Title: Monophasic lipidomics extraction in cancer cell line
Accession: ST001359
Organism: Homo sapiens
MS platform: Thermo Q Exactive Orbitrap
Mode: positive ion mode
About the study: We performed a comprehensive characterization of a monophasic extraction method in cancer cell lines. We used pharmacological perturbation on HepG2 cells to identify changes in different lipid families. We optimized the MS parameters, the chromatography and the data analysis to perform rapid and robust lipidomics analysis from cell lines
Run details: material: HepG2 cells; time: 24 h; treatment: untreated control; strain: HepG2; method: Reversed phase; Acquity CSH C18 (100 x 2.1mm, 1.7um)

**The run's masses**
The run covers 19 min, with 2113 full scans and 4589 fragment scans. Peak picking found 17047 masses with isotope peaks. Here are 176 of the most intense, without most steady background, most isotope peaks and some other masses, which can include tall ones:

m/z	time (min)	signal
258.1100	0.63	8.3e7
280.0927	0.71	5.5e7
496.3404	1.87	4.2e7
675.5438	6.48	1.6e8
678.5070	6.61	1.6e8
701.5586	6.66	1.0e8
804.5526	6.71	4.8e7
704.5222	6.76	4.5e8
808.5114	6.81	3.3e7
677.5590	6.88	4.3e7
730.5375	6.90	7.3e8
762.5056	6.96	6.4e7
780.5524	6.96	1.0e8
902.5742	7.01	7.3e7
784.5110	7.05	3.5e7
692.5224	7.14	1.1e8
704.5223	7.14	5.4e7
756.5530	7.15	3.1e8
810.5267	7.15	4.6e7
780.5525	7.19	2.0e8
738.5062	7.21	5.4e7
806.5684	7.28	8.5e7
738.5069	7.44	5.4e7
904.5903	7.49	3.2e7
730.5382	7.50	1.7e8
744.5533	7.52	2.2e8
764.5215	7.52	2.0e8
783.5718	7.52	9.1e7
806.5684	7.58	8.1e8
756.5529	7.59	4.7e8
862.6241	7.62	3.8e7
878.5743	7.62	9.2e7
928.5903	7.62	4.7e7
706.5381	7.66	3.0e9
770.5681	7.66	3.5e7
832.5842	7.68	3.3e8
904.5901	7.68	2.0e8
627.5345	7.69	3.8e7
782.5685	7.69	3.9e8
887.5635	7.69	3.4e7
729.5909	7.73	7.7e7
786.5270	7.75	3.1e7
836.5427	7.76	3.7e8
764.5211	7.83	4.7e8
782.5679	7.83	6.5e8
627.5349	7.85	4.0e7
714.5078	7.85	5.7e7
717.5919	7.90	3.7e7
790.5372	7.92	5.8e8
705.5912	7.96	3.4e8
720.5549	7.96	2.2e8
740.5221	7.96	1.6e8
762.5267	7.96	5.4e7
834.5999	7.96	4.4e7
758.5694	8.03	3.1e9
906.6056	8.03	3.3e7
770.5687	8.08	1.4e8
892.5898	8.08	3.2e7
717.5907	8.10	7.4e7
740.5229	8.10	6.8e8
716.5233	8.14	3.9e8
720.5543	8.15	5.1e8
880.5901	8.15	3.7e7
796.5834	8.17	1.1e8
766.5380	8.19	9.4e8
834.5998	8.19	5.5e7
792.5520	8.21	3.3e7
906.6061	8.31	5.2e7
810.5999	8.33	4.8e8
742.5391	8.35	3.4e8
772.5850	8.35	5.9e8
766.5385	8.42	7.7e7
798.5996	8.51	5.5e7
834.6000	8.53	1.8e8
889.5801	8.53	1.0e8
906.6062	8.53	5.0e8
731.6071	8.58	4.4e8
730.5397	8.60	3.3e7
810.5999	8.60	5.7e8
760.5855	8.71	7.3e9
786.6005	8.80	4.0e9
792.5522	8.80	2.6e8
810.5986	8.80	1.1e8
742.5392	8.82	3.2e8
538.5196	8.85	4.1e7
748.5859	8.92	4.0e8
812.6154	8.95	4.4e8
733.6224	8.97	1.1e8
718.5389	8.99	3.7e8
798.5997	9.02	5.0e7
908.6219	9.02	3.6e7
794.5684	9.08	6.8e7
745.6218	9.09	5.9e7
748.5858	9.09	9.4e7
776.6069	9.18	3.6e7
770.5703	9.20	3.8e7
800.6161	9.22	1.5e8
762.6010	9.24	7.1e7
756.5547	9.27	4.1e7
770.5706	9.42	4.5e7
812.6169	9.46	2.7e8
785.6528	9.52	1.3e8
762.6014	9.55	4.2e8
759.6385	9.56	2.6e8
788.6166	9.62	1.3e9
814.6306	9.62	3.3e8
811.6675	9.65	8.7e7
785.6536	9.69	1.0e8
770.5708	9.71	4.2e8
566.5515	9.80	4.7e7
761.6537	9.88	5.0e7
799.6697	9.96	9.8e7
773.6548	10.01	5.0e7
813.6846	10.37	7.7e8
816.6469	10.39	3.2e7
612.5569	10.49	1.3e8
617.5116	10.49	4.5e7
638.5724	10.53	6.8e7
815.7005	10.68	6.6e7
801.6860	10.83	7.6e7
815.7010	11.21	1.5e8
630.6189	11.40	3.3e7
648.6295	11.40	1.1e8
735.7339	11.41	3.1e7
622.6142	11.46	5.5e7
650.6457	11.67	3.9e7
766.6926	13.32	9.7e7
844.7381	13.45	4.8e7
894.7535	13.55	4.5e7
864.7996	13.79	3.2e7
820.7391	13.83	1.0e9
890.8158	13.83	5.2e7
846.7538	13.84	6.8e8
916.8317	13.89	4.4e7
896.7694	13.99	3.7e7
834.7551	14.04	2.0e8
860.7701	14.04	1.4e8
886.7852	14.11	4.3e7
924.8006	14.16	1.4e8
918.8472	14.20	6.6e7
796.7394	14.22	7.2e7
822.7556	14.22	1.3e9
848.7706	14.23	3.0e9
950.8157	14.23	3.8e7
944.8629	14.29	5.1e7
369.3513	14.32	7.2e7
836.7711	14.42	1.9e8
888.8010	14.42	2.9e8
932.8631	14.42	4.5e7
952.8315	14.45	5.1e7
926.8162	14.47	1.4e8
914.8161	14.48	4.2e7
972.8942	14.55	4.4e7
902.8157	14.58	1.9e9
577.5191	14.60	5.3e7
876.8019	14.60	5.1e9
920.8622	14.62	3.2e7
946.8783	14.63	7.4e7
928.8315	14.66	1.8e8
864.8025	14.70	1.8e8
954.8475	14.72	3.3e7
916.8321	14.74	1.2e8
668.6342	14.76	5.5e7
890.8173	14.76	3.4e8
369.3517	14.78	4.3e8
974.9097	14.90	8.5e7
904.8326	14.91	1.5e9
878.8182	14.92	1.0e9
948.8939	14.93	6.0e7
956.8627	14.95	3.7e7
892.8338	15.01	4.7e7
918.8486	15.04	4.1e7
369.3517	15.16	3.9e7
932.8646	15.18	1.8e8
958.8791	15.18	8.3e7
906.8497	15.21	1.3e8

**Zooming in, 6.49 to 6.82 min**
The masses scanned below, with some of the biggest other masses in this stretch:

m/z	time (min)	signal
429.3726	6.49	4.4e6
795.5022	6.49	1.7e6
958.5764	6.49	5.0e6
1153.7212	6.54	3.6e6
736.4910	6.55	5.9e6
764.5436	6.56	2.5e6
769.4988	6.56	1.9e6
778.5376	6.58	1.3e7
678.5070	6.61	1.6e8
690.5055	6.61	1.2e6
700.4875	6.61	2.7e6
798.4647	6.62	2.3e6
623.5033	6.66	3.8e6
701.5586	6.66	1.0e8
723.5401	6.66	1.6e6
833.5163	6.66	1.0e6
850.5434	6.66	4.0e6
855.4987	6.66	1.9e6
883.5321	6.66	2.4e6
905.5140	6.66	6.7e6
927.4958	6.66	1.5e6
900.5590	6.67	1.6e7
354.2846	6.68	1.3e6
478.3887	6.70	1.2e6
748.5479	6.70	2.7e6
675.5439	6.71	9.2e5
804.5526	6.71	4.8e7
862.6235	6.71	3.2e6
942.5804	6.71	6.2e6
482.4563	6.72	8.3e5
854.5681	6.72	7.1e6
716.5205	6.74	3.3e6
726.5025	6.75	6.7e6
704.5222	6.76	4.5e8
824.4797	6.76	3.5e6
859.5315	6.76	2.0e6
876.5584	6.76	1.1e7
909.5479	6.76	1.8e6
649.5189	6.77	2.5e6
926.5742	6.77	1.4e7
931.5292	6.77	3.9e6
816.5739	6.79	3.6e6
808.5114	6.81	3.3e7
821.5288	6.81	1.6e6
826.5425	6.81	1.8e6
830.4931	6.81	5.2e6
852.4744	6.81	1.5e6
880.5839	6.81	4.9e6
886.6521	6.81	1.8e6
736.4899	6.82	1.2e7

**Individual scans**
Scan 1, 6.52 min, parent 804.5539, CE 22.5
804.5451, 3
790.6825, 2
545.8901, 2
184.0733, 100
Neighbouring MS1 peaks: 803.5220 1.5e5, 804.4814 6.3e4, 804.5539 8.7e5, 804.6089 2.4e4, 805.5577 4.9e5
PC 38:7, C46H78NO8P, [M+H]+; phosphatidylcholine by its class-specific fragments.
Assigned peaks: 184.0733 = C5H15NO4P+ | 804.5451 = C46H79NO8P+ precursor

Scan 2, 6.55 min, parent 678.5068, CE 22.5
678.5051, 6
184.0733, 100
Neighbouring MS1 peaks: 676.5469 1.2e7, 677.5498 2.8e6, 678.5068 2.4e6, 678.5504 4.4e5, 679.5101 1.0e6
Likely formula C36H72NO8P ([M+H]+, ion C36H73NO8P+). Class: Glycerophospholipids.
Assigned peaks: 184.0733 = C5H15NO4P+ | 678.5051 = C36H73NO8P+ precursor

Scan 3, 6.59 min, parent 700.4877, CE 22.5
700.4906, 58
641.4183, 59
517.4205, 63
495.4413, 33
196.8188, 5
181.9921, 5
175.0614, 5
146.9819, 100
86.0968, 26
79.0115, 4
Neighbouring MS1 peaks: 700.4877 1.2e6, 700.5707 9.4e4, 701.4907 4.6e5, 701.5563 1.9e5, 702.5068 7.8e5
Elutes with scan 2, and the two masses fit one molecule, C36H72NO8P, as [M+H]+ there and [M+Na]+ here. Lipid PC 28:0 (C36H72NO8P, [M+Na]+), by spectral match. Belongs to phosphatidylcholine.
Assigned peaks: 86.0968 = C5H12N+ | 146.9819 = C2H5NaO4P+ | 517.4205 = C31H58NaO4+ | 641.4183 = C33H63NaO8P+ loss of C3H9N | 700.4906 = C36H72NNaO8P+ precursor

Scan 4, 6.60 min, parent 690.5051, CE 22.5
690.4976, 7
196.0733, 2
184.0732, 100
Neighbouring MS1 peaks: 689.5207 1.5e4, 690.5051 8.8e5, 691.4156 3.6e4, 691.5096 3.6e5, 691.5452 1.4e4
PC 29:1, C37H72NO8P, [M+H]+; phosphatidylcholine by its class-specific fragments.
Assigned peaks: 184.0732 = C5H15NO4P+

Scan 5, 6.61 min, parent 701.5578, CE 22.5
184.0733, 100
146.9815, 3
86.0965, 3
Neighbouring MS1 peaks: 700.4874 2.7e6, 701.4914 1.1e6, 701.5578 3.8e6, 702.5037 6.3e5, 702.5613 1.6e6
[M+H]+ of SM 34:2;O2, C39H77N2O6P.
Assigned peaks: 184.0733 = C5H15NO4P+

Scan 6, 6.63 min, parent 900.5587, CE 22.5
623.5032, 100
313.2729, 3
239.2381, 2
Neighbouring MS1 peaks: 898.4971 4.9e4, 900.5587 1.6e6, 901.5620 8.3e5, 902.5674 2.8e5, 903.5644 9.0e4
Level 3: PI 38:6 | C47H79O13P | [M+NH4]+.

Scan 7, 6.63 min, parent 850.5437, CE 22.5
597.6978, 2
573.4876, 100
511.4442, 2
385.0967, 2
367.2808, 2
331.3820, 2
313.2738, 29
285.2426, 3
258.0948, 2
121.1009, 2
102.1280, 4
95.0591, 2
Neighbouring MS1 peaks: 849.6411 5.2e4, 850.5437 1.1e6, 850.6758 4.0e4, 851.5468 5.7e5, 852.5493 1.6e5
Level 3: PI 34:3 | C43H77O13P | [M+NH4]+.
Assigned peaks: 313.2738 = C19H37O3+ | 573.4876 = C37H65O4+

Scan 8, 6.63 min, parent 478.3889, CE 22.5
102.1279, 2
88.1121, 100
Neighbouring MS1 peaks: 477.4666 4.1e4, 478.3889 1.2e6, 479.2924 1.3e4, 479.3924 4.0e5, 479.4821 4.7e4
Composition C29H52NO4+; not identified further.
Assigned peaks: 88.1121 = C5H14N+

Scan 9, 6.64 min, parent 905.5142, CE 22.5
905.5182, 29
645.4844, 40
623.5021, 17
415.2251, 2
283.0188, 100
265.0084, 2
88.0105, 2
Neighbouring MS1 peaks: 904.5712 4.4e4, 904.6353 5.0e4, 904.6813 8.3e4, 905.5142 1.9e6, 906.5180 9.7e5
Comes out with scan 6, and together they fit one molecule, C47H79O13P, as [M+NH4]+ there and [M+Na]+ here. [M+Na]+ of PI 38:6, C47H79O13P.
Assigned peaks: 283.0188 = C6H13NaO9P+ | 905.5182 = C47H79NaO13P+ precursor

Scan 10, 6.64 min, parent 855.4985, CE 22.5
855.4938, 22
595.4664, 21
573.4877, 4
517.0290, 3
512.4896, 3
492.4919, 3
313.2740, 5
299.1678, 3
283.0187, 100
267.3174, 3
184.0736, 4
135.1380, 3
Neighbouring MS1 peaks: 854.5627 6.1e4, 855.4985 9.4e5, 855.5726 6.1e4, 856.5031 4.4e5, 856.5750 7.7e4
Comes out with scan 7, and the two masses fit one molecule, C43H77O13P, as [M+NH4]+ there and [M+Na]+ here. Tentatively the lipid PI 34:3 (C43H77O13P, [M+Na]+). This ion alone may not settle the call.
Assigned peaks: 283.0187 = C6H13NaO9P+ | 313.2740 = C19H37O3+ | 855.4938 = C43H77NaO13P+ precursor

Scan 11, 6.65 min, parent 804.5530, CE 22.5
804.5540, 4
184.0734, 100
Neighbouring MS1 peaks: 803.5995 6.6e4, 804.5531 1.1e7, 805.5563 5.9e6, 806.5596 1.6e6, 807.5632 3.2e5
[M+H]+ of PC 38:7, C46H78NO8P.
Assigned peaks: 184.0734 = C5H15NO4P+ | 804.5540 = C46H79NO8P+ precursor

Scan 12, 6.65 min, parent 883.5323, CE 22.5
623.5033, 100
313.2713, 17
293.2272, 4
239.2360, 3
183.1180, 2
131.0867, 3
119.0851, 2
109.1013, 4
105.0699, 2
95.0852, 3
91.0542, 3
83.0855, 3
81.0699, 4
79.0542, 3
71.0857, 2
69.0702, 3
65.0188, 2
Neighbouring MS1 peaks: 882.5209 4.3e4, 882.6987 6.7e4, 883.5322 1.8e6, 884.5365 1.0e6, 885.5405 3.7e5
Comes out with scan 6, and the two masses fit one molecule, C47H79O13P, as [M+NH4]+ there and [M+H]+ here. [M+H]+ of PI 38:6, C47H79O13P.

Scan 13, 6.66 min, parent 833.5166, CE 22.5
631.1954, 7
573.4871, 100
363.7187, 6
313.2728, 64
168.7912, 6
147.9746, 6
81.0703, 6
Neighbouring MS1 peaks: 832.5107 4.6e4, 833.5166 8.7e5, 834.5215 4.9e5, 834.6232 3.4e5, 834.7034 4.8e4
Comes out with scan 7, and the two masses fit one molecule, C43H77O13P, as [M+NH4]+ there and [M+H]+ here. So this ion is probably C43H78O13P+.
Assigned peaks: 81.0703 = C6H9+ | 313.2728 = C19H37O3+ | 573.4871 = C37H65O4+

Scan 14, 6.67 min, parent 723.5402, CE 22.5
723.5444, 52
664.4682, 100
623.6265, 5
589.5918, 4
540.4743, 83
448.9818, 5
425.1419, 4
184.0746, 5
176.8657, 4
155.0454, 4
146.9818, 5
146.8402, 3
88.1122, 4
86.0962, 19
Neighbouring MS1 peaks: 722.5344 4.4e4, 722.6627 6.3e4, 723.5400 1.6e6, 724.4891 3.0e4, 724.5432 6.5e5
Elutes with scan 5, and together they fit one molecule, C39H77N2O6P, as [M+H]+ there and [M+Na]+ here. [M+Na]+ of SM 34:2;O2, C39H77N2O6P.
Assigned peaks: 86.0962 = C5H12N+ | 146.9818 = C2H5NaO4P+ | 664.4682 = C36H68NNaO6P+ loss of C3H9N | 723.5444 = C39H77N2NaO6P+ precursor

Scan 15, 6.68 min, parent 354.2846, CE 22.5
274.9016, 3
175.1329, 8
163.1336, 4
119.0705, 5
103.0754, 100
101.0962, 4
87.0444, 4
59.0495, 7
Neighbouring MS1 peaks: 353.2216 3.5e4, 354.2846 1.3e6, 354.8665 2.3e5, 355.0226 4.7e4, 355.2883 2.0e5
Likely formula C17H36O6 ([M+NH4]+, ion C17H40NO6+). Class: Organooxygen compounds.
Assigned peaks: 59.0495 = C3H7O+ | 103.0754 = C5H11O2+ | 119.0705 = C5H11O3+ | 175.1329 = C9H19O3+
Candidates for C17H36O6 [M+NH4]+, with the chance of each: CCCCOCCOCCOCOCCOCCOCCCC 0.28 | something else 0.72

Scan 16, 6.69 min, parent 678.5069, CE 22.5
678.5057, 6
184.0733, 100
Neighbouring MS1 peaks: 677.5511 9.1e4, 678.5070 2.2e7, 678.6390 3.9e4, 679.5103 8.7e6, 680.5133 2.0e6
Comes out with scan 3, and together they fit one molecule, C36H72NO8P, as [M+Na]+ there and [M+H]+ here. So this ion is probably C36H73NO8P+.
Assigned peaks: 184.0733 = C5H15NO4P+ | 678.5057 = C36H73NO8P+ precursor

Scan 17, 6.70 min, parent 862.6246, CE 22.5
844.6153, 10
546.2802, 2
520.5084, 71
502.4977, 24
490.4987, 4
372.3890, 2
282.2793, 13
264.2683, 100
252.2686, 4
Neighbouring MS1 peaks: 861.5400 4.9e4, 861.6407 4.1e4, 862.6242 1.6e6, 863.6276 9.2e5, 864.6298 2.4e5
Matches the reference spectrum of Hex2Cer 18:1;O2/16:0: C46H87NO13, ion [M+H]+. Compound class: dihexosylceramide.
Assigned peaks: 252.2686 = C17H34N+ | 264.2683 = C18H34N+ | 282.2793 = C18H36NO+ | 490.4987 = C33H64NO+ | 502.4977 = C34H64NO+ | 520.5084 = C34H66NO2+ | 844.6153 = C46H86NO12+ loss of H2O

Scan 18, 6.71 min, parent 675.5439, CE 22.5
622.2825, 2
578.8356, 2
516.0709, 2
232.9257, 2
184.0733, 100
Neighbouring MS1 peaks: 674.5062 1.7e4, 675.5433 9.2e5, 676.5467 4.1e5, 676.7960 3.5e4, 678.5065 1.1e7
sphingomyelin; SM 32:1;O2; C37H75N2O6P; [M+H]+.
Assigned peaks: 184.0733 = C5H15NO4P+

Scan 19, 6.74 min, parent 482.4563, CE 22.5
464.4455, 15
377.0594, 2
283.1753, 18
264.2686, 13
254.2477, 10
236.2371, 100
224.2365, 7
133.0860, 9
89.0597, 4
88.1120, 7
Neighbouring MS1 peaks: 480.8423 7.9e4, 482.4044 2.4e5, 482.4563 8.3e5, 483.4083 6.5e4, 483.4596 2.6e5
Tentatively the lipid Cer 30:1;O2 (C30H59NO3, [M+H]+).
Assigned peaks: 88.1120 = C5H14N+ | 224.2365 = C15H30N+ | 236.2371 = C16H30N+ | 254.2477 = C16H32NO+ | 264.2686 = C18H34N+ | 464.4455 = C30H58NO2+ loss of H2O

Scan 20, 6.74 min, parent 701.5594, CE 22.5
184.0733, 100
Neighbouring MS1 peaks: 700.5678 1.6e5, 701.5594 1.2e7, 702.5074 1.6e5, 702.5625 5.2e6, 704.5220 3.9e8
[M+H]+ of SM 34:2;O2, C39H77N2O6P.
Assigned peaks: 184.0733 = C5H15NO4P+

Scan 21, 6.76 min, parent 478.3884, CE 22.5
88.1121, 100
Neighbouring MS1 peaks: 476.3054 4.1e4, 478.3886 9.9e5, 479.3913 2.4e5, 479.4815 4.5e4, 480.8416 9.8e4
Composition C29H52NO4+; not identified further.
Assigned peaks: 88.1121 = C5H14N+

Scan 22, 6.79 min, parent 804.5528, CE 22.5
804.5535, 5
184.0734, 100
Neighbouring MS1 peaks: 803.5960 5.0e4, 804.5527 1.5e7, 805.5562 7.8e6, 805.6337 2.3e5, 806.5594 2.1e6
[M+H]+ of PC 38:7, C46H78NO8P.
Assigned peaks: 184.0734 = C5H15NO4P+ | 804.5535 = C46H79NO8P+ precursor

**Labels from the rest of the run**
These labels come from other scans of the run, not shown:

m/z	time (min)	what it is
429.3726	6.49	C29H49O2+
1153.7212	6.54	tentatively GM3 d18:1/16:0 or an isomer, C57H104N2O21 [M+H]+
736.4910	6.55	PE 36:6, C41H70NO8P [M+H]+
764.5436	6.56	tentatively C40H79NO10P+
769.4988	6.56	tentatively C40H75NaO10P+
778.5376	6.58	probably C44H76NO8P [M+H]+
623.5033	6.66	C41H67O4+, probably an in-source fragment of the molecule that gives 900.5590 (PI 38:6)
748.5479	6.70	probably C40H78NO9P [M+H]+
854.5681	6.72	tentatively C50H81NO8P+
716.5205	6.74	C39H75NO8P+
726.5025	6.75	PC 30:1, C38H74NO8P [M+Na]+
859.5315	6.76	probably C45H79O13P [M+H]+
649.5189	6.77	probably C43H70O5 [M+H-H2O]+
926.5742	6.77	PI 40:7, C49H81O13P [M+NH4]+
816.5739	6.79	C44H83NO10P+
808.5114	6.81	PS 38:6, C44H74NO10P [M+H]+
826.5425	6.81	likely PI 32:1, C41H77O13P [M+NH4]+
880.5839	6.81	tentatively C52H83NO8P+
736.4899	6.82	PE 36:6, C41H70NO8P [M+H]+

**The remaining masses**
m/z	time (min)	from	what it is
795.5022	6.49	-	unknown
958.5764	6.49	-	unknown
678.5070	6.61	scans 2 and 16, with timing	probably [M+H]+ of the molecule that gives 700.4875 (putatively PC 28:0)
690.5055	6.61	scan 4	PC 29:1, C37H72NO8P [M+H]+
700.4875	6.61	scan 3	putatively PC 28:0, C36H72NO8P [M+Na]+
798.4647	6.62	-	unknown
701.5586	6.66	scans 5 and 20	SM 34:2;O2, C39H77N2O6P [M+H]+
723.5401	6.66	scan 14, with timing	probably [M+Na]+ of the molecule that gives 701.5586 (SM 34:2;O2)
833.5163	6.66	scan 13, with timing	probably [M+H]+ of the molecule that gives 850.5434 (PI 34:3)
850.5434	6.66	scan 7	PI 34:3, C43H77O13P [M+NH4]+
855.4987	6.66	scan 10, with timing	probably [M+Na]+ of the molecule that gives 850.5434 (PI 34:3)
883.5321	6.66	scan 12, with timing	probably [M+H]+ of the molecule that gives 900.5590 (PI 38:6)
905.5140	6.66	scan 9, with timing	probably [M+Na]+ of the molecule that gives 900.5590 (PI 38:6)
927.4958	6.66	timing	probably [M+2Na-H]+ of the molecule that gives 900.5590 (PI 38:6)
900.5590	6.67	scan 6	PI 38:6, C47H79O13P [M+NH4]+
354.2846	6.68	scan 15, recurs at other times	probably C17H36O6 [M+NH4]+ (perhaps background, or a peak's tail)
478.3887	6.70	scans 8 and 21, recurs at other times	C29H52NO4+ (perhaps background, or a peak's tail)
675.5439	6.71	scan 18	SM 32:1;O2, C37H75N2O6P [M+H]+
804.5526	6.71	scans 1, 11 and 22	PC 38:7, C46H78NO8P [M+H]+
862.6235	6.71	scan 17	putatively Hex2Cer 18:1;O2/16:0, C46H87NO13 [M+H]+
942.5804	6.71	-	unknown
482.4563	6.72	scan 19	tentatively Cer 30:1;O2, C30H59NO3 [M+H]+
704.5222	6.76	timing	probably [M+H]+ of the molecule that gives 726.5025 (PC 30:1)
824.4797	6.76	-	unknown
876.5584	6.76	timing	probably [M+NH4]+ of the molecule that gives 859.5315 (C45H79O13P)
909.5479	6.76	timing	probably [M+H]+ of the molecule that gives 926.5742 (PI 40:7)
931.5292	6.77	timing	probably [M+Na]+ of the molecule that gives 926.5742 (PI 40:7)
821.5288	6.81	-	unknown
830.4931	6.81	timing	probably [M+Na]+ of the molecule that gives 808.5114 (PS 38:6)
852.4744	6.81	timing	probably [M+2Na-H]+ of the molecule that gives 808.5114 (PS 38:6)
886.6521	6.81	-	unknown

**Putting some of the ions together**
- At 6.61 min, 2 masses probably come from one molecule, putatively PC 28:0 (C36H72NO8P): 700.4875 [M+Na]+ and 678.5070 [M+H]+.
- At 6.66 min, 2 masses probably come from one molecule, SM 34:2;O2 (C39H77N2O6P): 701.5586 [M+H]+ and 723.5401 [M+Na]+.
- At 6.66 min, 3 masses probably come from one molecule, PI 34:3 (C43H77O13P): 850.5434 [M+NH4]+, 833.5163 [M+H]+ and 855.4987 [M+Na]+.
- At 6.67 min, 5 masses probably come from one molecule, PI 38:6 (C47H79O13P): 900.5590 [M+NH4]+, 883.5321 [M+H]+, 905.5140 [M+Na]+, 927.4958 [M+2Na-H]+ and 623.5033 fragment.
- At 6.75 min, 2 masses probably come from one molecule, PC 30:1 (C38H74NO8P): 726.5025 [M+Na]+ and 704.5222 [M+H]+.
- At 6.76 min, 2 masses probably come from one molecule, C45H79O13P: 859.5315 [M+H]+ and 876.5584 [M+NH4]+.
- At 6.77 min, 3 masses probably come from one molecule, PI 40:7 (C49H81O13P): 926.5742 [M+NH4]+, 909.5479 [M+H]+ and 931.5292 [M+Na]+.
- At 6.81 min, 3 masses probably come from one molecule, PS 38:6 (C44H74NO10P): 808.5114 [M+H]+, 830.4931 [M+Na]+ and 852.4744 [M+2Na-H]+.